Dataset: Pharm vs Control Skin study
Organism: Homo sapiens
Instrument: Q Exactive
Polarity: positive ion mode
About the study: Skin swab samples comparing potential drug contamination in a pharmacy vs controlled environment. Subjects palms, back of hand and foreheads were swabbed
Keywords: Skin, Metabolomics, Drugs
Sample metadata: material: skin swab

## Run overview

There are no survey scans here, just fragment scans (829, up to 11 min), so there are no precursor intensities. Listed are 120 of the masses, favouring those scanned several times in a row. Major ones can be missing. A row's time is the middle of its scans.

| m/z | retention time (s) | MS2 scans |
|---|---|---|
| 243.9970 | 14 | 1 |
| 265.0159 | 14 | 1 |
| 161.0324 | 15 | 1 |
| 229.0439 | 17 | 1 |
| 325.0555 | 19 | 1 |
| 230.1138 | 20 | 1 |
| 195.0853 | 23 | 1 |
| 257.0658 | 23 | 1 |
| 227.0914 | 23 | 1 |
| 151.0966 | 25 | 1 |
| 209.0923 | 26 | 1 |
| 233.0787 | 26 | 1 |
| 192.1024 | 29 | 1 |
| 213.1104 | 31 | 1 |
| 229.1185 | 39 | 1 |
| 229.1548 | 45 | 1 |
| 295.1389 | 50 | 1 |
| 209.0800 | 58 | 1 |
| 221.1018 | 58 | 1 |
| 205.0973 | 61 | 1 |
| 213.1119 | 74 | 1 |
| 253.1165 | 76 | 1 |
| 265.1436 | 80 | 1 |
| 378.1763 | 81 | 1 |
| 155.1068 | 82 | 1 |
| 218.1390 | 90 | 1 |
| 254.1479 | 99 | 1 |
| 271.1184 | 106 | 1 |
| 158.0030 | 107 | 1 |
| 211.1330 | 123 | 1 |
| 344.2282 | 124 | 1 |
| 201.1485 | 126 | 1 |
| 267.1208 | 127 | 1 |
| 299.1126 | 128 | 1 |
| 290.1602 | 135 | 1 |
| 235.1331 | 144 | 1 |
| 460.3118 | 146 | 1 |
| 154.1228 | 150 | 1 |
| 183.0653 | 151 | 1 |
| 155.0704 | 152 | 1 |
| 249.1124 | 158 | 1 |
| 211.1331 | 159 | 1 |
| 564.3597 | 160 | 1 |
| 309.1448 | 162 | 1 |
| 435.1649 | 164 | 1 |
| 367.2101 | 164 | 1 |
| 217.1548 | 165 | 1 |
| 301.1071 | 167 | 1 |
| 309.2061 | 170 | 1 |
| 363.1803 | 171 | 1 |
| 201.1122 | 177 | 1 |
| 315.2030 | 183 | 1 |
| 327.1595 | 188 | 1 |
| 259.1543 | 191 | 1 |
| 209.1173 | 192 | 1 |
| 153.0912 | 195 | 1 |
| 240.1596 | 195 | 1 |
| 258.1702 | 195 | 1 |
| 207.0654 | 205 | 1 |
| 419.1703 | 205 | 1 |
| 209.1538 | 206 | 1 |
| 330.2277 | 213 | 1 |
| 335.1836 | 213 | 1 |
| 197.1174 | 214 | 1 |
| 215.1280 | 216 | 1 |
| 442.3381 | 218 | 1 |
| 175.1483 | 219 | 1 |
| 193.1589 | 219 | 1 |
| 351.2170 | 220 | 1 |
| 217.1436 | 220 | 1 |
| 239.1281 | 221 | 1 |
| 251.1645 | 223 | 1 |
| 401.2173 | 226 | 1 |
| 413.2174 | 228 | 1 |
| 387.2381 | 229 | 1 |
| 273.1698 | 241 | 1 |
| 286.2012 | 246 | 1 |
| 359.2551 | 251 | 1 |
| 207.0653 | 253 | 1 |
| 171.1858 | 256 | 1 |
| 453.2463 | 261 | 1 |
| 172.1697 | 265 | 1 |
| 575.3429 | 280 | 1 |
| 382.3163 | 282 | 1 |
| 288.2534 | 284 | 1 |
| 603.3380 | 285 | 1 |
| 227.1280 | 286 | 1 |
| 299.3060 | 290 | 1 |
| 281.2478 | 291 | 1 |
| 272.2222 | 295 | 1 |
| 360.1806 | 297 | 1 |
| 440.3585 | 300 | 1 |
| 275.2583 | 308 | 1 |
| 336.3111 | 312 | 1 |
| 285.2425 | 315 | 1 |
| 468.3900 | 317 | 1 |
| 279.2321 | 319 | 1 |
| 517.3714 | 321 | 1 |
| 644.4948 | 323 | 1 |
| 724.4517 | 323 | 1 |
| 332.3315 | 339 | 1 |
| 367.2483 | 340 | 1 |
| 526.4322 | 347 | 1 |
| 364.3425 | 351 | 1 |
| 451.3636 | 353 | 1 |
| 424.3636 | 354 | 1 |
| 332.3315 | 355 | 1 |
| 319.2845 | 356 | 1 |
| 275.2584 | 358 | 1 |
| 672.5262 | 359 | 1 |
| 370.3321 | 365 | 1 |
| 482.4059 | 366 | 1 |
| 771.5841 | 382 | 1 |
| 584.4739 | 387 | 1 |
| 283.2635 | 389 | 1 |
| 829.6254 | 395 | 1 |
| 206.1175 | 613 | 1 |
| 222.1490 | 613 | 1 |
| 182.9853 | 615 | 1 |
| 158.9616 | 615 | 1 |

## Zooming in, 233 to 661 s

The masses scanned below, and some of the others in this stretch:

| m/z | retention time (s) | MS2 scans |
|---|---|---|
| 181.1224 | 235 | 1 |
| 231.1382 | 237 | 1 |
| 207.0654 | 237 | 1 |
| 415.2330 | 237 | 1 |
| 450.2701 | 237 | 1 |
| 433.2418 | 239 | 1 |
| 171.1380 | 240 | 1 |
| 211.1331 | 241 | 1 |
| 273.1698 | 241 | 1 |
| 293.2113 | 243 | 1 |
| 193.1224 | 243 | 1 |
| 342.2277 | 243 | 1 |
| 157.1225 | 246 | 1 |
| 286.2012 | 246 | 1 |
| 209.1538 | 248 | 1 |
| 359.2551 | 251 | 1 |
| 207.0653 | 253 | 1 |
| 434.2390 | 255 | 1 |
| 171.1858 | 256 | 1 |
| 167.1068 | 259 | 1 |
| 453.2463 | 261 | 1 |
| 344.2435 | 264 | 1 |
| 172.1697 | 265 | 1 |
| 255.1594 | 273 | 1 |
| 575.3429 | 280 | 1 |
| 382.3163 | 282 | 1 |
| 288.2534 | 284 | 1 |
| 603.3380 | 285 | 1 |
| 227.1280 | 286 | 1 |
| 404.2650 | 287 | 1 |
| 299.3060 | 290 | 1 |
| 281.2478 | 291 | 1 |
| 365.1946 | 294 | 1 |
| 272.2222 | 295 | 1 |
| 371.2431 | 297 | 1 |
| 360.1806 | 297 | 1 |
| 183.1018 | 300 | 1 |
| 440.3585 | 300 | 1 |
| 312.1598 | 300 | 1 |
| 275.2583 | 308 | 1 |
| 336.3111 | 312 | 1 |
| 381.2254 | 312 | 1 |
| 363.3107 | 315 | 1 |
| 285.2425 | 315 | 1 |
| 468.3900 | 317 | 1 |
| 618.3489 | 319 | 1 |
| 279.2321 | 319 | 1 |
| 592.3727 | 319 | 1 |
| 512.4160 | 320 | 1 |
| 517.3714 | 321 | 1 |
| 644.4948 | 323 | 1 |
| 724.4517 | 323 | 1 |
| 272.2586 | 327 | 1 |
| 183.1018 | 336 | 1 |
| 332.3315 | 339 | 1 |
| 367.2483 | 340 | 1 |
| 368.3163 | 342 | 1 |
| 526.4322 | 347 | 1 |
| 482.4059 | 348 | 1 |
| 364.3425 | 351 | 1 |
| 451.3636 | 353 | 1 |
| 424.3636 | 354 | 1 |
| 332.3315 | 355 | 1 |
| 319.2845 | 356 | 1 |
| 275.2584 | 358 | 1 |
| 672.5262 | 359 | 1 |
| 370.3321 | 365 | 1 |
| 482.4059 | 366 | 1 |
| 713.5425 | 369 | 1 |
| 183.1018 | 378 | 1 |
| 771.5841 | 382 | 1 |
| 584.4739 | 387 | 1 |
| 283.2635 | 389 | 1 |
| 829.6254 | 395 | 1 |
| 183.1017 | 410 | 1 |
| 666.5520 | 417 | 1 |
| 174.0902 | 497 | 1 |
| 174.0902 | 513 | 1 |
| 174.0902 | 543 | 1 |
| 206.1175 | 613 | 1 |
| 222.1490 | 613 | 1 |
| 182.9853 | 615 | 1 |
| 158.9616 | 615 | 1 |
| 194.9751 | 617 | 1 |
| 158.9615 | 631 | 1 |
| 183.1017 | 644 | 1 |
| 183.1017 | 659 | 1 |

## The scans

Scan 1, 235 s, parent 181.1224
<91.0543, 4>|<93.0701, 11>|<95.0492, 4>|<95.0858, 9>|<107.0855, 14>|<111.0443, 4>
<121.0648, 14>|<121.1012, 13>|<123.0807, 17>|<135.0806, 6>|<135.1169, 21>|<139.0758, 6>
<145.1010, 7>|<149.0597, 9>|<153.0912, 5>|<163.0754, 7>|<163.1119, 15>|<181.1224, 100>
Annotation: Ion formula C11H17O2+; adduct and structure open.
Peak assignments:
- 91.0543: C7H7+ (loss of C4H10O2)
- 93.0701: C7H9+ (loss of C4H8O2)
- 95.0492: C6H7O+ (loss of C5H10O)
- 95.0858: C7H11+ (loss of C4H6O2)
- 107.0855: C8H11+ (loss of C3H6O2)
- 111.0443: C6H7O2+ (loss of C5H10)
- 121.0648: C8H9O+ (loss of C3H8O)
- 121.1012: C9H13+ (loss of C2H4O2)
- 123.0807: C8H11O+ (loss of C3H6O)
- 135.0806: C9H11O+ (loss of C2H6O)
- 135.1169: C10H15+ (loss of CH2O2)
- 139.0758: C8H11O2+ (loss of C3H6)
- 145.1010: C11H13+ (loss of 2 H2O)
- 153.0912: C9H13O2+ (loss of C2H4)
- 163.1119: C11H15O+ (loss of H2O)
- 181.1224: precursor

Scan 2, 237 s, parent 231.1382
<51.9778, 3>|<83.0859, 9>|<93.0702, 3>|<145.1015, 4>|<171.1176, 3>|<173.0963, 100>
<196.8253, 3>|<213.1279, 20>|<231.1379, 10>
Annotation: Ion formula C15H19O2+; adduct and structure open.
Peak assignments:
- 83.0859: C6H11+
- 145.1015: C11H13+ (loss of C4H6O2)
- 173.0963: C12H13O+ (loss of C3H6O)
- 213.1279: C15H17O+ (loss of H2O)
- 231.1379: precursor

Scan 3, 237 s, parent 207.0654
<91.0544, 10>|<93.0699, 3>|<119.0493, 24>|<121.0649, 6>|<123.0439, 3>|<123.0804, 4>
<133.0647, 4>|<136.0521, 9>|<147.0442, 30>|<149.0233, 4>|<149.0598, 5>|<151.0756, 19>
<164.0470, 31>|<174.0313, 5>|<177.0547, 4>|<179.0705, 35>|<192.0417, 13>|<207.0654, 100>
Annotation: Likely formula C11H10O4 ([M+H]+, ion C11H11O4+).
Peak assignments:
- 91.0544: C7H7+
- 93.0699: C7H9+
- 119.0493: C8H7O+ (loss of C3H4O3)
- 121.0649: C8H9O+ (loss of C3H2O3)
- 123.0439: C7H7O2+ (loss of C4H4O2)
- 123.0804: C8H11O+ (loss of C3O3)
- 133.0647: C9H9O+ (loss of C2H2O3)
- 136.0521: C8H8O2+•
- 147.0442: C9H7O2+ (loss of C2H4O2)
- 149.0233: C8H5O3+ (loss of C3H6O)
- 149.0598: C9H9O2+ (loss of C2H2O2)
- 151.0756: C9H11O2+ (loss of C2O2)
- 164.0470: C9H8O3+•
- 174.0313: C10H6O3+•
- 177.0547: C10H9O3+ (loss of CH2O)
- 179.0705: C10H11O3+ (loss of CO)
- 192.0417: C10H8O4+•
- 207.0654: precursor

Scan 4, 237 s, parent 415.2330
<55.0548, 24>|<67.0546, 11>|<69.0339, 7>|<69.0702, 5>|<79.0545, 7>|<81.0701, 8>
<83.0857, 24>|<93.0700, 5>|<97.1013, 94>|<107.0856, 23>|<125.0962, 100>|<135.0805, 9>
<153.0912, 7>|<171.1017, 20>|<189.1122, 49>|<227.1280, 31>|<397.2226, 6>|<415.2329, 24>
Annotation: Ion formula C21H35O8+; adduct and structure open.
Peak assignments:
- 55.0548: C4H7+
- 67.0546: C5H7+
- 69.0339: C4H5O+
- 69.0702: C5H9+
- 79.0545: C6H7+
- 81.0701: C6H9+
- 83.0857: C6H11+
- 93.0700: C7H9+
- 97.1013: C7H13+
- 107.0856: C8H11+
- 125.0962: C8H13O+
- 135.0805: C9H11O+
- 153.0912: C9H13O2+
- 171.1017: C9H15O3+
- 189.1122: C9H17O4+
- 227.1280: C12H19O4+
- 397.2226: C21H33O7+ (loss of H2O)
- 415.2329: precursor

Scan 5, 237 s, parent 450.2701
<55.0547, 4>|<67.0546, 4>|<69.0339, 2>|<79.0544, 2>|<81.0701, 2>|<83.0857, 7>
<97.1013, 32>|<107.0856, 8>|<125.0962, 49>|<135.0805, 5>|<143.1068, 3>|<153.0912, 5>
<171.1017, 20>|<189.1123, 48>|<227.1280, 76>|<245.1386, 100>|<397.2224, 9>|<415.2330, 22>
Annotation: Tentative composition C21H40NO9+.
Peak assignments:
- 55.0547: C4H7+
- 83.0857: C6H11+
- 97.1013: C7H13+
- 107.0856: C8H11+
- 125.0962: C8H13O+
- 135.0805: C9H11O+
- 153.0912: C9H13O2+
- 171.1017: C9H15O3+
- 189.1123: C9H17O4+
- 227.1280: C12H19O4+
- 245.1386: C12H21O5+
- 397.2224: C21H33O7+ (loss of 2 H2O + NH3)
- 415.2330: C21H35O8+ (loss of H2O + NH3)

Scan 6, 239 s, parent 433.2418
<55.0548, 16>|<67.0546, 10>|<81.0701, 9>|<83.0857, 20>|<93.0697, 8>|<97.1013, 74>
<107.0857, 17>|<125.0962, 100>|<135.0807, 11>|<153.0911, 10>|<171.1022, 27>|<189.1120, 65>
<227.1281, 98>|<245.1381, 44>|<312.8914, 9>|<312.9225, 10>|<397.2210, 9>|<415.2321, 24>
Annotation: Tentative composition C21H37O9+.
Peak assignments:
- 55.0548: C4H7+
- 67.0546: C5H7+
- 81.0701: C6H9+
- 83.0857: C6H11+
- 93.0697: C7H9+
- 97.1013: C7H13+
- 107.0857: C8H11+
- 125.0962: C8H13O+
- 135.0807: C9H11O+
- 153.0911: C9H13O2+
- 171.1022: C9H15O3+
- 189.1120: C9H17O4+
- 227.1281: C12H19O4+
- 245.1381: C12H21O5+
- 415.2321: C21H35O8+ (loss of H2O)

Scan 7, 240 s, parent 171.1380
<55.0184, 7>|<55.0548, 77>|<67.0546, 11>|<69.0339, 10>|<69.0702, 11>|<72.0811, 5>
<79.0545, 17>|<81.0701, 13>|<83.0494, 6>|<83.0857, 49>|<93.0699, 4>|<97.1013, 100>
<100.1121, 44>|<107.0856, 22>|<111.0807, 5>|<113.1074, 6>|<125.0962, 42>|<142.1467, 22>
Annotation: Ion formula C10H19O2+; adduct and structure open. May be an in-source fragment.
Peak assignments:
- 55.0184: C3H3O+
- 55.0548: C4H7+
- 67.0546: C5H7+
- 69.0339: C4H5O+
- 69.0702: C5H9+
- 79.0545: C6H7+
- 81.0701: C6H9+ (loss of C4H10O2)
- 83.0494: C5H7O+ (loss of C5H12O)
- 83.0857: C6H11+ (loss of C4H8O2)
- 93.0699: C7H9+
- 97.1013: C7H13+ (loss of C3H6O2)
- 107.0856: C8H11+
- 111.0807: C7H11O+ (loss of C3H8O)
- 125.0962: C8H13O+ (loss of C2H6O)

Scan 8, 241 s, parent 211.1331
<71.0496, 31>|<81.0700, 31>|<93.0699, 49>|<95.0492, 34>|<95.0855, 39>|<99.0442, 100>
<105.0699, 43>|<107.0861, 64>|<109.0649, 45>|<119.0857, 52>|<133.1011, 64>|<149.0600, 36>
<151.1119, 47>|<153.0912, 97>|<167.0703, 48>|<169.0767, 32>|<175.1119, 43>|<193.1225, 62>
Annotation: Ion formula C12H19O3+; adduct and structure open.
Peak assignments:
- 71.0496: C4H7O+
- 81.0700: C6H9+
- 93.0699: C7H9+
- 95.0492: C6H7O+
- 95.0855: C7H11+
- 99.0442: C5H7O2+
- 105.0699: C8H9+
- 107.0861: C8H11+
- 109.0649: C7H9O+
- 119.0857: C9H11+ (loss of C3H8O3)
- 133.1011: C10H13+ (loss of C2H6O3)
- 149.0600: C9H9O2+
- 151.1119: C10H15O+ (loss of C2H4O2)
- 153.0912: C9H13O2+ (loss of C3H6O)
- 167.0703: C9H11O3+ (loss of C3H8)
- 175.1119: C12H15O+ (loss of 2 H2O)
- 193.1225: C12H17O2+ (loss of H2O)

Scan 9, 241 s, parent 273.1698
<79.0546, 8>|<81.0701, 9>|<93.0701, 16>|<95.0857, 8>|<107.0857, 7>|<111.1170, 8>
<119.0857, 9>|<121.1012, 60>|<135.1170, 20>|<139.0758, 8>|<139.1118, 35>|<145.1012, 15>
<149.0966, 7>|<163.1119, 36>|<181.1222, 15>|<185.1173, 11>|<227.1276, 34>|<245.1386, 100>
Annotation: Likely formula C14H24O5 ([M+H]+, ion C14H25O5+).
Peak assignments:
- 79.0546: C6H7+
- 81.0701: C6H9+
- 93.0701: C7H9+
- 95.0857: C7H11+
- 107.0857: C8H11+
- 111.1170: C8H15+
- 119.0857: C9H11+
- 121.1012: C9H13+
- 135.1170: C10H15+
- 139.0758: C8H11O2+
- 139.1118: C9H15O+
- 145.1012: C11H13+
- 149.0966: C10H13O+
- 163.1119: C11H15O+
- 181.1222: C11H17O2+ (loss of C3H8O3)
- 185.1173: C10H17O3+ (loss of C4H8O2)
- 227.1276: C12H19O4+ (loss of C2H6O)
- 245.1386: C12H21O5+ (loss of C2H4)

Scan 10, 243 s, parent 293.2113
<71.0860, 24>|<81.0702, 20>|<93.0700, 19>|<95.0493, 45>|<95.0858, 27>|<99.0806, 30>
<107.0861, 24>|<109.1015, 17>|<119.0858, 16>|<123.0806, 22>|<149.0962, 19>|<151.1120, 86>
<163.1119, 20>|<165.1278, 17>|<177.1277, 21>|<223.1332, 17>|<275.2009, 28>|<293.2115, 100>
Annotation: Ion formula C18H29O3+; adduct and structure open.
Peak assignments:
- 71.0860: C5H11+
- 81.0702: C6H9+
- 93.0700: C7H9+
- 95.0493: C6H7O+
- 95.0858: C7H11+
- 99.0806: C6H11O+
- 107.0861: C8H11+
- 109.1015: C8H13+
- 119.0858: C9H11+
- 123.0806: C8H11O+
- 149.0962: C10H13O+
- 151.1120: C10H15O+
- 163.1119: C11H15O+
- 165.1278: C11H17O+
- 177.1277: C12H17O+
- 223.1332: C13H19O3+ (loss of C5H10)
- 275.2009: C18H27O2+ (loss of H2O)
- 293.2115: precursor

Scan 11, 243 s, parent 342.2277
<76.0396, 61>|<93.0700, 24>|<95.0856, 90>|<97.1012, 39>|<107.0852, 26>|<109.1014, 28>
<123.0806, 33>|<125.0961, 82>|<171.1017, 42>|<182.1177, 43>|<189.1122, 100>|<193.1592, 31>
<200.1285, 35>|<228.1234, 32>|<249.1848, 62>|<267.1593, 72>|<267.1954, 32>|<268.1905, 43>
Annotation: Likely formula C18H31NO5 ([M+H]+, ion C18H32NO5+).
Peak assignments:
- 76.0396: C2H6NO2+
- 93.0700: C7H9+
- 95.0856: C7H11+
- 97.1012: C7H13+
- 107.0852: C8H11+
- 109.1014: C8H13+
- 123.0806: C8H11O+
- 125.0961: C8H13O+
- 171.1017: C9H15O3+
- 182.1177: C10H16NO2+
- 189.1122: C9H17O4+
- 193.1592: C13H21O+
- 200.1285: C10H18NO3+
- 228.1234: C11H18NO4+
- 249.1848: C16H25O2+ (loss of C2H7NO3)
- 267.1593: C15H23O4+ (loss of C3H9NO)
- 267.1954: C16H27O3+ (loss of C2H5NO2)
- 268.1905: C15H26NO3+ (loss of C3H6O2)

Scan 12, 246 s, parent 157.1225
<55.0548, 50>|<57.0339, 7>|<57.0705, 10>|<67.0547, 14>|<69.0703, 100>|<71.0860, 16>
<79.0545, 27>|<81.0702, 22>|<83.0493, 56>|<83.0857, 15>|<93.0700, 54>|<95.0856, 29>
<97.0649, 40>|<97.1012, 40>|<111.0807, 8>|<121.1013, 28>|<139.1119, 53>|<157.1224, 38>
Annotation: Ion formula C9H17O2+; adduct and structure open. Likely class: Lactones.
Peak assignments:
- 55.0548: C4H7+
- 57.0339: C3H5O+
- 57.0705: C4H9+
- 67.0547: C5H7+ (loss of C4H10O2)
- 69.0703: C5H9+ (loss of C4H8O2)
- 71.0860: C5H11+ (loss of C4H6O2)
- 79.0545: C6H7+
- 81.0702: C6H9+ (loss of C3H8O2)
- 83.0493: C5H7O+ (loss of C4H10O)
- 83.0857: C6H11+ (loss of C3H6O2)
- 93.0700: C7H9+
- 95.0856: C7H11+ (loss of C2H6O2)
- 97.0649: C6H9O+ (loss of C3H8O)
- 97.1012: C7H13+ (loss of C2H4O2)
- 111.0807: C7H11O+ (loss of C2H6O)
- 121.1013: C9H13+ (loss of 2 H2O)
- 139.1119: C9H15O+ (loss of H2O)
- 157.1224: precursor

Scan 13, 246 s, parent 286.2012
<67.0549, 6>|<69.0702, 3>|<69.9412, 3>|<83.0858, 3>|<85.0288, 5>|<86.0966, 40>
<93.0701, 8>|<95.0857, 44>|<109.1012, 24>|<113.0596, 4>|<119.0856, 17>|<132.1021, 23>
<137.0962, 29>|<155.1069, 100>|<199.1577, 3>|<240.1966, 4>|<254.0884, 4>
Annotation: Ion formula C15H28NO4+; adduct and structure open. Likely class: Carboxylic acids and derivatives.
Peak assignments:
- 67.0549: C5H7+
- 85.0288: C4H5O2+
- 86.0966: C5H12N+
- 93.0701: C7H9+
- 95.0857: C7H11+
- 109.1012: C8H13+
- 113.0596: C6H9O2+
- 119.0856: C9H11+
- 132.1021: C6H14NO2+
- 137.0962: C9H13O+
- 155.1069: C9H15O2+

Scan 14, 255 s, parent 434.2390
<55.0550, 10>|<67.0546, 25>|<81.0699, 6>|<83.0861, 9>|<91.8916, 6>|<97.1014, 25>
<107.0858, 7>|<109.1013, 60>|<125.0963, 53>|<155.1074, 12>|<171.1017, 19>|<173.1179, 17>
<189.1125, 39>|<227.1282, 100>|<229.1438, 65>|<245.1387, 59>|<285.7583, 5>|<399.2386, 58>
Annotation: Tentative composition C20H36NO9+. This spectrum alone may not be enough to confirm it.
Peak assignments:
- 55.0550: C4H7+
- 67.0546: C5H7+
- 81.0699: C6H9+
- 83.0861: C6H11+
- 97.1014: C7H13+
- 107.0858: C8H11+
- 109.1013: C8H13+
- 125.0963: C8H13O+
- 155.1074: C9H15O2+
- 171.1017: C9H15O3+
- 173.1179: C9H17O3+
- 189.1125: C9H17O4+
- 227.1282: C12H19O4+
- 229.1438: C12H21O4+
- 245.1387: C12H21O5+

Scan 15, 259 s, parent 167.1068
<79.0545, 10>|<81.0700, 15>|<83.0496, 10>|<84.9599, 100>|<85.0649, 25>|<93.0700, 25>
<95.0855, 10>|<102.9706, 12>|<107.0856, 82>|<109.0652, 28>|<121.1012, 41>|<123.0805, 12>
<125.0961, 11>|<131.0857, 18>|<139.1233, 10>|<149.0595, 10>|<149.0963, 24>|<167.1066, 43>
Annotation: Ion formula C10H15O2+; adduct and structure open.
Peak assignments:
- 79.0545: C6H7+ (loss of C4H8O2)
- 81.0700: C6H9+ (loss of C4H6O2)
- 83.0496: C5H7O+ (loss of C5H8O)
- 85.0649: C5H9O+ (loss of C5H6O)
- 93.0700: C7H9+ (loss of C3H6O2)
- 95.0855: C7H11+ (loss of C3H4O2)
- 107.0856: C8H11+ (loss of C2H4O2)
- 109.0652: C7H9O+ (loss of C3H6O)
- 121.1012: C9H13+ (loss of CH2O2)
- 123.0805: C8H11O+ (loss of C2H4O)
- 125.0961: C8H13O+ (loss of C2H2O)
- 131.0857: C10H11+ (loss of 2 H2O)
- 149.0963: C10H13O+ (loss of H2O)
- 167.1066: precursor

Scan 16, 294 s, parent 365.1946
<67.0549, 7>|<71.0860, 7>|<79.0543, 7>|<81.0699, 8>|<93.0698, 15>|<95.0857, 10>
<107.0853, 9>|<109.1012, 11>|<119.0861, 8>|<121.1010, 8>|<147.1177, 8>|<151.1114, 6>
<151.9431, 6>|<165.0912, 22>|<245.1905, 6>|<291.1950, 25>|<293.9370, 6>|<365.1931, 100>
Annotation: Tentative composition C18H30NaO6+. This ion alone may not settle the call.
Peak assignments:
- 67.0549: C5H7+
- 71.0860: C5H11+
- 79.0543: C6H7+
- 81.0699: C6H9+
- 93.0698: C7H9+
- 95.0857: C7H11+
- 107.0853: C8H11+
- 109.1012: C8H13+
- 119.0861: C9H11+
- 121.1010: C9H13+
- 147.1177: C11H15+
- 151.1114: C10H15O+
- 165.0912: C10H13O2+
- 245.1905: C17H25O+
- 291.1950: C18H27O3+
- 365.1931: precursor

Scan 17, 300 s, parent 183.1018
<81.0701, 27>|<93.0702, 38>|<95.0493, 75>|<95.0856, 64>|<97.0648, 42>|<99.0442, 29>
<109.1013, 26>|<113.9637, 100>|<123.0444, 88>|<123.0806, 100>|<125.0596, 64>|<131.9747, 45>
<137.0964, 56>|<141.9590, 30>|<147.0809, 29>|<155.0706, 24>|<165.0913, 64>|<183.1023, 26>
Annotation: Likely formula C10H14O3 ([M+H]+, ion C10H15O3+).
Peak assignments:
- 81.0701: C6H9+
- 93.0702: C7H9+ (loss of C3H6O3)
- 95.0493: C6H7O+ (loss of C4H8O2)
- 95.0856: C7H11+ (loss of C3H4O3)
- 97.0648: C6H9O+ (loss of C4H6O2)
- 99.0442: C5H7O2+ (loss of C5H8O)
- 109.1013: C8H13+ (loss of C2H2O3)
- 123.0444: C7H7O2+ (loss of C3H8O)
- 123.0806: C8H11O+ (loss of C2H4O2)
- 125.0596: C7H9O2+ (loss of C3H6O)
- 137.0964: C9H13O+ (loss of CH2O2)
- 147.0809: C10H11O+ (loss of 2 H2O)
- 155.0706: C8H11O3+ (loss of C2H4)
- 165.0913: C10H13O2+ (loss of H2O)
- 183.1023: precursor

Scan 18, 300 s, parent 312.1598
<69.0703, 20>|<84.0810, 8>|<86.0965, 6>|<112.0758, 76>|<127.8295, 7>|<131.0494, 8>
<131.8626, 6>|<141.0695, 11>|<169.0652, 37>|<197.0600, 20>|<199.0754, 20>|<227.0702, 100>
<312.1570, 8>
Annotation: Likely Piperettine, O=C(C=CC=CC=Cc1ccc2c(c1)OCO2)N1CCCCC1 (C19H21NO3, [M+H]+).
Peak assignments:
- 69.0703: C5H9+
- 84.0810: C5H10N+ tetrahydropyridinium (piperidine type)
- 86.0965: C5H12N+ (*N1CCCCC1)
- 112.0758: C6H10NO+ (*C(=O)N1CCCCC1)
- 131.0494: C9H7O+
- 141.0695: C11H9+
- 169.0652: C12H9O+
- 197.0600: C13H9O2+
- 199.0754: C13H11O2+ (*C=CC=CC=Cc1ccc2c(c1)OCO2)
- 227.0702: C14H11O3+ (*C(=O)C=CC=CC=Cc1ccc2c(c1)OCO2)
- 312.1570: precursor
Chance of each structure for C19H21NO3 [M+H]+:
- Piperettine, O=C(C=CC=CC=Cc1ccc2c(c1)OCO2)N1CCCCC1: 0.71
- none of these: 0.29

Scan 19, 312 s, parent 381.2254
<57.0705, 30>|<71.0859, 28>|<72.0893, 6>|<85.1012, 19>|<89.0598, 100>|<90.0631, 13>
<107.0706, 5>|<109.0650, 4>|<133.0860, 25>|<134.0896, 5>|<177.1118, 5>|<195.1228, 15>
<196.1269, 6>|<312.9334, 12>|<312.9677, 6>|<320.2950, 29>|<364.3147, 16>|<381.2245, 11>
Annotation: Likely formula C19H34O6 ([M+Na]+, ion C19H34NaO6+). This ion alone may not settle the call.
Peak assignments:
- 57.0705: C4H9+
- 71.0859: C5H11+
- 85.1012: C6H13+
- 89.0598: C4H9O2+
- 107.0706: C4H11O3+
- 109.0650: C7H9O+
- 133.0860: C6H13O3+
- 177.1118: C8H17O4+
- 195.1228: C8H19O5+
- 381.2245: precursor

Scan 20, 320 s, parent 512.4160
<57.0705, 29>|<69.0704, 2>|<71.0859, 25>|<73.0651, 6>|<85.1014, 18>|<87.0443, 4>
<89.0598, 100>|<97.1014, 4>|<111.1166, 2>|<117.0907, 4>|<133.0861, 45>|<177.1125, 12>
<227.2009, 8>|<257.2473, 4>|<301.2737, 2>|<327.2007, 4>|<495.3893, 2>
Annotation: Tentatively Dodecylheptaglycol, CCCCCCCCCCCCOCCOCCOCCOCCOCCOCCOCCO or a related isomer (C26H54O8, [M+NH4]+).
Peak assignments:
- 57.0705: C4H9+
- 71.0859: C5H11+
- 73.0651: C4H9O+
- 85.1014: C6H13+
- 89.0598: C4H9O2+
- 97.1014: C7H13+
- 117.0907: C6H13O2+
- 133.0861: C6H13O3+
- 177.1125: C8H17O4+
- 227.2009: C14H27O2+

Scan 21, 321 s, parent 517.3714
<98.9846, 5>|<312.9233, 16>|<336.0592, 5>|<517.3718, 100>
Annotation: Elutes with scan 20, and the two masses fit one molecule, C26H54O8, as [M+NH4]+ there and [M+Na]+ here. That would make the ion C26H54NaO8+.

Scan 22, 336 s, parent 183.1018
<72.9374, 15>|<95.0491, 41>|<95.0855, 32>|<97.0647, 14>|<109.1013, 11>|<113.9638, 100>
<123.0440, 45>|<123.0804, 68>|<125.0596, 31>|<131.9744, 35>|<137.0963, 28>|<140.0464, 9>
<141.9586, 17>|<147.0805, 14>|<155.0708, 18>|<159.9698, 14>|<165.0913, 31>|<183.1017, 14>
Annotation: Likely formula C10H14O3 ([M+H]+, ion C10H15O3+).
Peak assignments:
- 95.0491: C6H7O+ (loss of C4H8O2)
- 95.0855: C7H11+ (loss of C3H4O3)
- 97.0647: C6H9O+ (loss of C4H6O2)
- 109.1013: C8H13+ (loss of C2H2O3)
- 123.0440: C7H7O2+ (loss of C3H8O)
- 123.0804: C8H11O+ (loss of C2H4O2)
- 125.0596: C7H9O2+ (loss of C3H6O)
- 137.0963: C9H13O+ (loss of CH2O2)
- 147.0805: C10H11O+ (loss of 2 H2O)
- 155.0708: C8H11O3+ (loss of C2H4)
- 165.0913: C10H13O2+ (loss of H2O)
- 183.1017: precursor

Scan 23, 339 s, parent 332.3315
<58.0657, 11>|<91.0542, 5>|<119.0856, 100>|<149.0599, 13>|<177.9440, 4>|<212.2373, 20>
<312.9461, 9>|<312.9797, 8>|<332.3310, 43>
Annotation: Likely dodecyl-[(4-ethylphenyl)methyl]-dimethylazanium, CCCCCCCCCCCC[N+](C)(C)Cc1ccc(CC)cc1 or a close isomer (C23H42N, [M]+). Likely class: Benzene and substituted derivatives.
Peak assignments:
- 58.0657: C3H8N+
- 91.0542: C7H7+
- 119.0856: C9H11+
- 212.2373: C14H30N+
- 332.3310: precursor

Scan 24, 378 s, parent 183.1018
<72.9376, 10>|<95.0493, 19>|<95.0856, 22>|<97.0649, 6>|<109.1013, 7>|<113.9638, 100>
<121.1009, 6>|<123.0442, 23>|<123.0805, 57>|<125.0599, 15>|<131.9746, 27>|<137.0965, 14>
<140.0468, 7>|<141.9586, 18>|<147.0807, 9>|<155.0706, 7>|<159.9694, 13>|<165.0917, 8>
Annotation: Likely formula C10H14O3 ([M+H]+, ion C10H15O3+). Much of the strong signal is not assigned to this ion.

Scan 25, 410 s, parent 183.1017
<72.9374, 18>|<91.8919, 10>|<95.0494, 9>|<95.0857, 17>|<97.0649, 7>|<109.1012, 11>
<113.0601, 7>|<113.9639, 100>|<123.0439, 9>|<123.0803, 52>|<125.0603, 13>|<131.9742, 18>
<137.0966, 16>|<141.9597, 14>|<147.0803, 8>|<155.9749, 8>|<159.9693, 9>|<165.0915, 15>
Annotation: Likely formula C10H14O3 ([M+H]+, ion C10H15O3+). Much of the strong signal is not assigned to this ion.

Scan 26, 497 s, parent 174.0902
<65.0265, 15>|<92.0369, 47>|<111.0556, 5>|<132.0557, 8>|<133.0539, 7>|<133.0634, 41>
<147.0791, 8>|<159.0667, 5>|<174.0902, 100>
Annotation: Neutral losses: HCN to 147.0791. Fragments with one fitting formula: 159.0667 C8H7N4+, 132.0557 C7H6N3+.

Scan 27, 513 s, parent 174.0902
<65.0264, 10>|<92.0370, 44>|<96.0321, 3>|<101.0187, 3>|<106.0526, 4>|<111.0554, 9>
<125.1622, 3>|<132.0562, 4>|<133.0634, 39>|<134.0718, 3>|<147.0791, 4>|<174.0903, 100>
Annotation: Neutral losses: HCN to 147.0791. Fragments with one fitting formula: 134.0718 C7H8N3+, 132.0562 C7H6N3+.

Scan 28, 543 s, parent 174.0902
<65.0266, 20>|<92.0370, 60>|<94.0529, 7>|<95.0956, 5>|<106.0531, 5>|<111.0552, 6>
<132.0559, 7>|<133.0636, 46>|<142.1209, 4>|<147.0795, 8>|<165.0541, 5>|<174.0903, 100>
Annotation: Neutral losses: HCN to 147.0795. Fragments with one fitting formula: 132.0559 C7H6N3+.

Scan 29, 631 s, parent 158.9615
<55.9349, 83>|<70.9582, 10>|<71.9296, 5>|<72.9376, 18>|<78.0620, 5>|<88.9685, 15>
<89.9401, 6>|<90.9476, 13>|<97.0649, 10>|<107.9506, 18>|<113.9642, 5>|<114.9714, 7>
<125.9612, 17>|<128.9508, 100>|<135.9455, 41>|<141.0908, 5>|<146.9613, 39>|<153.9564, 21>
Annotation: Reads as salt cluster ion.

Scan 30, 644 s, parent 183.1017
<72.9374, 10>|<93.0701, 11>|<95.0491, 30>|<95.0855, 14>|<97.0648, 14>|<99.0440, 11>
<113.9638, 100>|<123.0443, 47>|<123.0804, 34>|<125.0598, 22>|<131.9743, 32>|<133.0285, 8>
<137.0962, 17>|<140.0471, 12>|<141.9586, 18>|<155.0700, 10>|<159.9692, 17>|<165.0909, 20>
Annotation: Likely formula C10H14O3 ([M+H]+, ion C10H15O3+).
Peak assignments:
- 93.0701: C7H9+ (loss of C3H6O3)
- 95.0491: C6H7O+ (loss of C4H8O2)
- 95.0855: C7H11+ (loss of C3H4O3)
- 97.0648: C6H9O+ (loss of C4H6O2)
- 99.0440: C5H7O2+ (loss of C5H8O)
- 123.0443: C7H7O2+ (loss of C3H8O)
- 123.0804: C8H11O+ (loss of C2H4O2)
- 125.0598: C7H9O2+ (loss of C3H6O)
- 137.0962: C9H13O+ (loss of CH2O2)
- 140.0471: C7H8O3+•
- 155.0700: C8H11O3+ (loss of C2H4)
- 165.0909: C10H13O2+ (loss of H2O)

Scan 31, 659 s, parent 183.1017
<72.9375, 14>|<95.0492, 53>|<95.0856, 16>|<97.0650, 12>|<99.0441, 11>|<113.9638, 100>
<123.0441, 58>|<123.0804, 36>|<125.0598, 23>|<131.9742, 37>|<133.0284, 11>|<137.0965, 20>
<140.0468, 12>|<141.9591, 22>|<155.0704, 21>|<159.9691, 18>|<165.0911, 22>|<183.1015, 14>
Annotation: Likely formula C10H14O3 ([M+H]+, ion C10H15O3+).
Peak assignments:
- 95.0492: C6H7O+ (loss of C4H8O2)
- 95.0856: C7H11+ (loss of C3H4O3)
- 97.0650: C6H9O+ (loss of C4H6O2)
- 99.0441: C5H7O2+ (loss of C5H8O)
- 123.0441: C7H7O2+ (loss of C3H8O)
- 123.0804: C8H11O+ (loss of C2H4O2)
- 125.0598: C7H9O2+ (loss of C3H6O)
- 137.0965: C9H13O+ (loss of CH2O2)
- 140.0468: C7H8O3+•
- 155.0704: C8H11O3+ (loss of C2H4)
- 165.0911: C10H13O2+ (loss of H2O)
- 183.1015: precursor

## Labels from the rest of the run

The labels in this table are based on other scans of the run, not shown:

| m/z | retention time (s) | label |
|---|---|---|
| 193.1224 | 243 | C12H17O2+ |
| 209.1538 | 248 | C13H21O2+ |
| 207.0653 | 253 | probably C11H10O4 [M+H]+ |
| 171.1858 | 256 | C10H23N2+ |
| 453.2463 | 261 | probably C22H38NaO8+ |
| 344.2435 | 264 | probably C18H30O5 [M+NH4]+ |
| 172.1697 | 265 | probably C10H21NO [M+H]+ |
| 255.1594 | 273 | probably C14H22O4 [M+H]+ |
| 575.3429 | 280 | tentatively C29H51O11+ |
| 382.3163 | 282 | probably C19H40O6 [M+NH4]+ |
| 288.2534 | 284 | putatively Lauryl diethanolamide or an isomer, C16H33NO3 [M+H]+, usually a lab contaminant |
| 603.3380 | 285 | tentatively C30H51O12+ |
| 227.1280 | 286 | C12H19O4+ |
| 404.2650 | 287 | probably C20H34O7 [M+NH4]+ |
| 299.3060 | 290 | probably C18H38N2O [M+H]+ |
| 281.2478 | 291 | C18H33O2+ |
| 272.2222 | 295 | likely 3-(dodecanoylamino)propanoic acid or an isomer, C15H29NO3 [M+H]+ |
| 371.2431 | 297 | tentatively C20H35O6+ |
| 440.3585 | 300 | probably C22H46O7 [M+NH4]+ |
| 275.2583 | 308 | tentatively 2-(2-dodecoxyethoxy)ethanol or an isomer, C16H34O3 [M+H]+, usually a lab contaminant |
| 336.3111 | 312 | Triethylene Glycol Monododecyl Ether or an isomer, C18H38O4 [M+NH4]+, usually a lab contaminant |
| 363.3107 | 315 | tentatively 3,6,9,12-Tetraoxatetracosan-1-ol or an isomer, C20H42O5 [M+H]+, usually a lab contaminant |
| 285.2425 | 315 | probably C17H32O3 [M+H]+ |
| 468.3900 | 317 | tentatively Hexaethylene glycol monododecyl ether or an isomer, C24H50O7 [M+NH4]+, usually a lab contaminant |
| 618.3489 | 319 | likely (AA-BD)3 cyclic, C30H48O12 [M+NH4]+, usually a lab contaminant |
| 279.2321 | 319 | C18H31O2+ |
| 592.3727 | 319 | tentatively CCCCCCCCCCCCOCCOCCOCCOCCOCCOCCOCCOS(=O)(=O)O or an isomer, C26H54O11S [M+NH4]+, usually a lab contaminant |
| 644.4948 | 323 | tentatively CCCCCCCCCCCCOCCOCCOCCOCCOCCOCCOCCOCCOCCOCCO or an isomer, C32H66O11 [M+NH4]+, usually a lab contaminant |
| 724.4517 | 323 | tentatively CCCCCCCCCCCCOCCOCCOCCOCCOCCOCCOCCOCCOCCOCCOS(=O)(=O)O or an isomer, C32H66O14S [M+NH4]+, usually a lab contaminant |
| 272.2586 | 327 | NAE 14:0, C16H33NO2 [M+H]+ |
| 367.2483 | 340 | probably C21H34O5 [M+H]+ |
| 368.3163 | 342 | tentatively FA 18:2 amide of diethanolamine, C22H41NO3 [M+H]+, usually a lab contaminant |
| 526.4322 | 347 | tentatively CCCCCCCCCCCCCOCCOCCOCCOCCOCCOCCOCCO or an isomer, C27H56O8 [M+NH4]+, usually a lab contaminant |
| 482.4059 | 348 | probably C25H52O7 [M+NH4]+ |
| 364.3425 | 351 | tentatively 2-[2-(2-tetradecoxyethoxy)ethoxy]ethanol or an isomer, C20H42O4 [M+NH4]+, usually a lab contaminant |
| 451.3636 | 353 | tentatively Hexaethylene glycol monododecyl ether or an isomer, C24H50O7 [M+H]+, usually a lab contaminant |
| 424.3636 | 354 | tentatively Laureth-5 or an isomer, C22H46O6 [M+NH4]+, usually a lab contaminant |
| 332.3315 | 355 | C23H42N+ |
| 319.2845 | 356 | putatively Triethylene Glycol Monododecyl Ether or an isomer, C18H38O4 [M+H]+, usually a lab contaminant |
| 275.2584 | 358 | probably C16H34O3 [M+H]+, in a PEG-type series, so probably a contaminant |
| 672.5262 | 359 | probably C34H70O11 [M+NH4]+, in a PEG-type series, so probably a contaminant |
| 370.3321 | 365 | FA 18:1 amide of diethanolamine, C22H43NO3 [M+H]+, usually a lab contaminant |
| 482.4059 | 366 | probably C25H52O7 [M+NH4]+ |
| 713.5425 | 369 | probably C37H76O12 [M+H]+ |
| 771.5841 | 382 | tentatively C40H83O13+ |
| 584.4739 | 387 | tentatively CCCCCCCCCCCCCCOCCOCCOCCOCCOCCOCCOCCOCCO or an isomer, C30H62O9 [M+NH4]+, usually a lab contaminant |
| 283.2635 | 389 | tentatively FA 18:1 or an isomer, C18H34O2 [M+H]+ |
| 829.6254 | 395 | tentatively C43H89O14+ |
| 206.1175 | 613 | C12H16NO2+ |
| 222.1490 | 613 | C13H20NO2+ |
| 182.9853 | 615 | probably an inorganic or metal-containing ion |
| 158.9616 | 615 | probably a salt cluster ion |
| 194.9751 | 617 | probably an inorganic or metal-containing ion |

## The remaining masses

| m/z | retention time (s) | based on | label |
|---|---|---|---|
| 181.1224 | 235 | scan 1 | C11H17O2+ |
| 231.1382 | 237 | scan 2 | C15H19O2+ |
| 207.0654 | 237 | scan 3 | probably C11H10O4 [M+H]+ |
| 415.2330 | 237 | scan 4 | C21H35O8+ |
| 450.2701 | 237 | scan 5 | tentatively C21H40NO9+ |
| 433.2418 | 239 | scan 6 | tentatively C21H37O9+ |
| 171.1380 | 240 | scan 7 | C10H19O2+ |
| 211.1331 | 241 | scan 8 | C12H19O3+ |
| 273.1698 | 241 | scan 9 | probably C14H24O5 [M+H]+ |
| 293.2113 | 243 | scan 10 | C18H29O3+ |
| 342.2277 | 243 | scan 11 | probably C18H31NO5 [M+H]+ |
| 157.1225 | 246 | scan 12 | C9H17O2+ |
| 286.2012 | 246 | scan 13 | C15H28NO4+ |
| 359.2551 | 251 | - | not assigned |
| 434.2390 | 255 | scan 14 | tentatively C20H36NO9+ |
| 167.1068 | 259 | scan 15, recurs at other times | C10H15O2+ (perhaps background, or a peak's tail) |
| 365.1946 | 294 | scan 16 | tentatively C18H30NaO6+ |
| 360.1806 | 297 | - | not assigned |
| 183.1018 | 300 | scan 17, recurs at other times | probably C10H14O3 [M+H]+ (perhaps background, or a peak's tail) |
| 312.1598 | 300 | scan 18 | likely Piperettine, C19H21NO3 [M+H]+ |
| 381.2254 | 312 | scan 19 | probably C19H34O6 [M+Na]+ |
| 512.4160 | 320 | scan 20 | tentatively Dodecylheptaglycol or an isomer, C26H54O8 [M+NH4]+, usually a lab contaminant |
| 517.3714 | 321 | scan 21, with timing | probably [M+Na]+ of the molecule that gives 512.4160 (tentatively Dodecylheptaglycol or an isomer), usually a lab contaminant |
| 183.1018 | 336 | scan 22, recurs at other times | probably C10H14O3 [M+H]+ (perhaps background, or a peak's tail) |
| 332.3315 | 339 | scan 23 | likely dodecyl-[(4-ethylphenyl)methyl]-dimethylazanium or an isomer, C23H42N [M]+, usually a lab contaminant |
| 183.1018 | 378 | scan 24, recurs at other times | probably C10H14O3 [M+H]+ (the spectrum may be mixed) (perhaps background, or a peak's tail) |
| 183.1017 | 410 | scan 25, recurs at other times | probably C10H14O3 [M+H]+ (the spectrum may be mixed) (perhaps background, or a peak's tail) |
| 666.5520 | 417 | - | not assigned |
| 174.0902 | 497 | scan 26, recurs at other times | not assigned (perhaps background, or a peak's tail) |
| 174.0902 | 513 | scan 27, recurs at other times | not assigned (perhaps background, or a peak's tail) |
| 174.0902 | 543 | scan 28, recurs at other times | not assigned (perhaps background, or a peak's tail) |
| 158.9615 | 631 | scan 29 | probably a salt cluster ion |
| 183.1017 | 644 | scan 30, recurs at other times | probably C10H14O3 [M+H]+ (perhaps background, or a peak's tail) |
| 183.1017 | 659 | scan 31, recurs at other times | probably C10H14O3 [M+H]+ (perhaps background, or a peak's tail) |

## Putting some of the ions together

- At 320 s, 2 masses probably come from one molecule, tentatively Dodecylheptaglycol or an isomer (C26H54O8), usually a lab contaminant: 512.4160 [M+NH4]+ and 517.3714 [M+Na]+.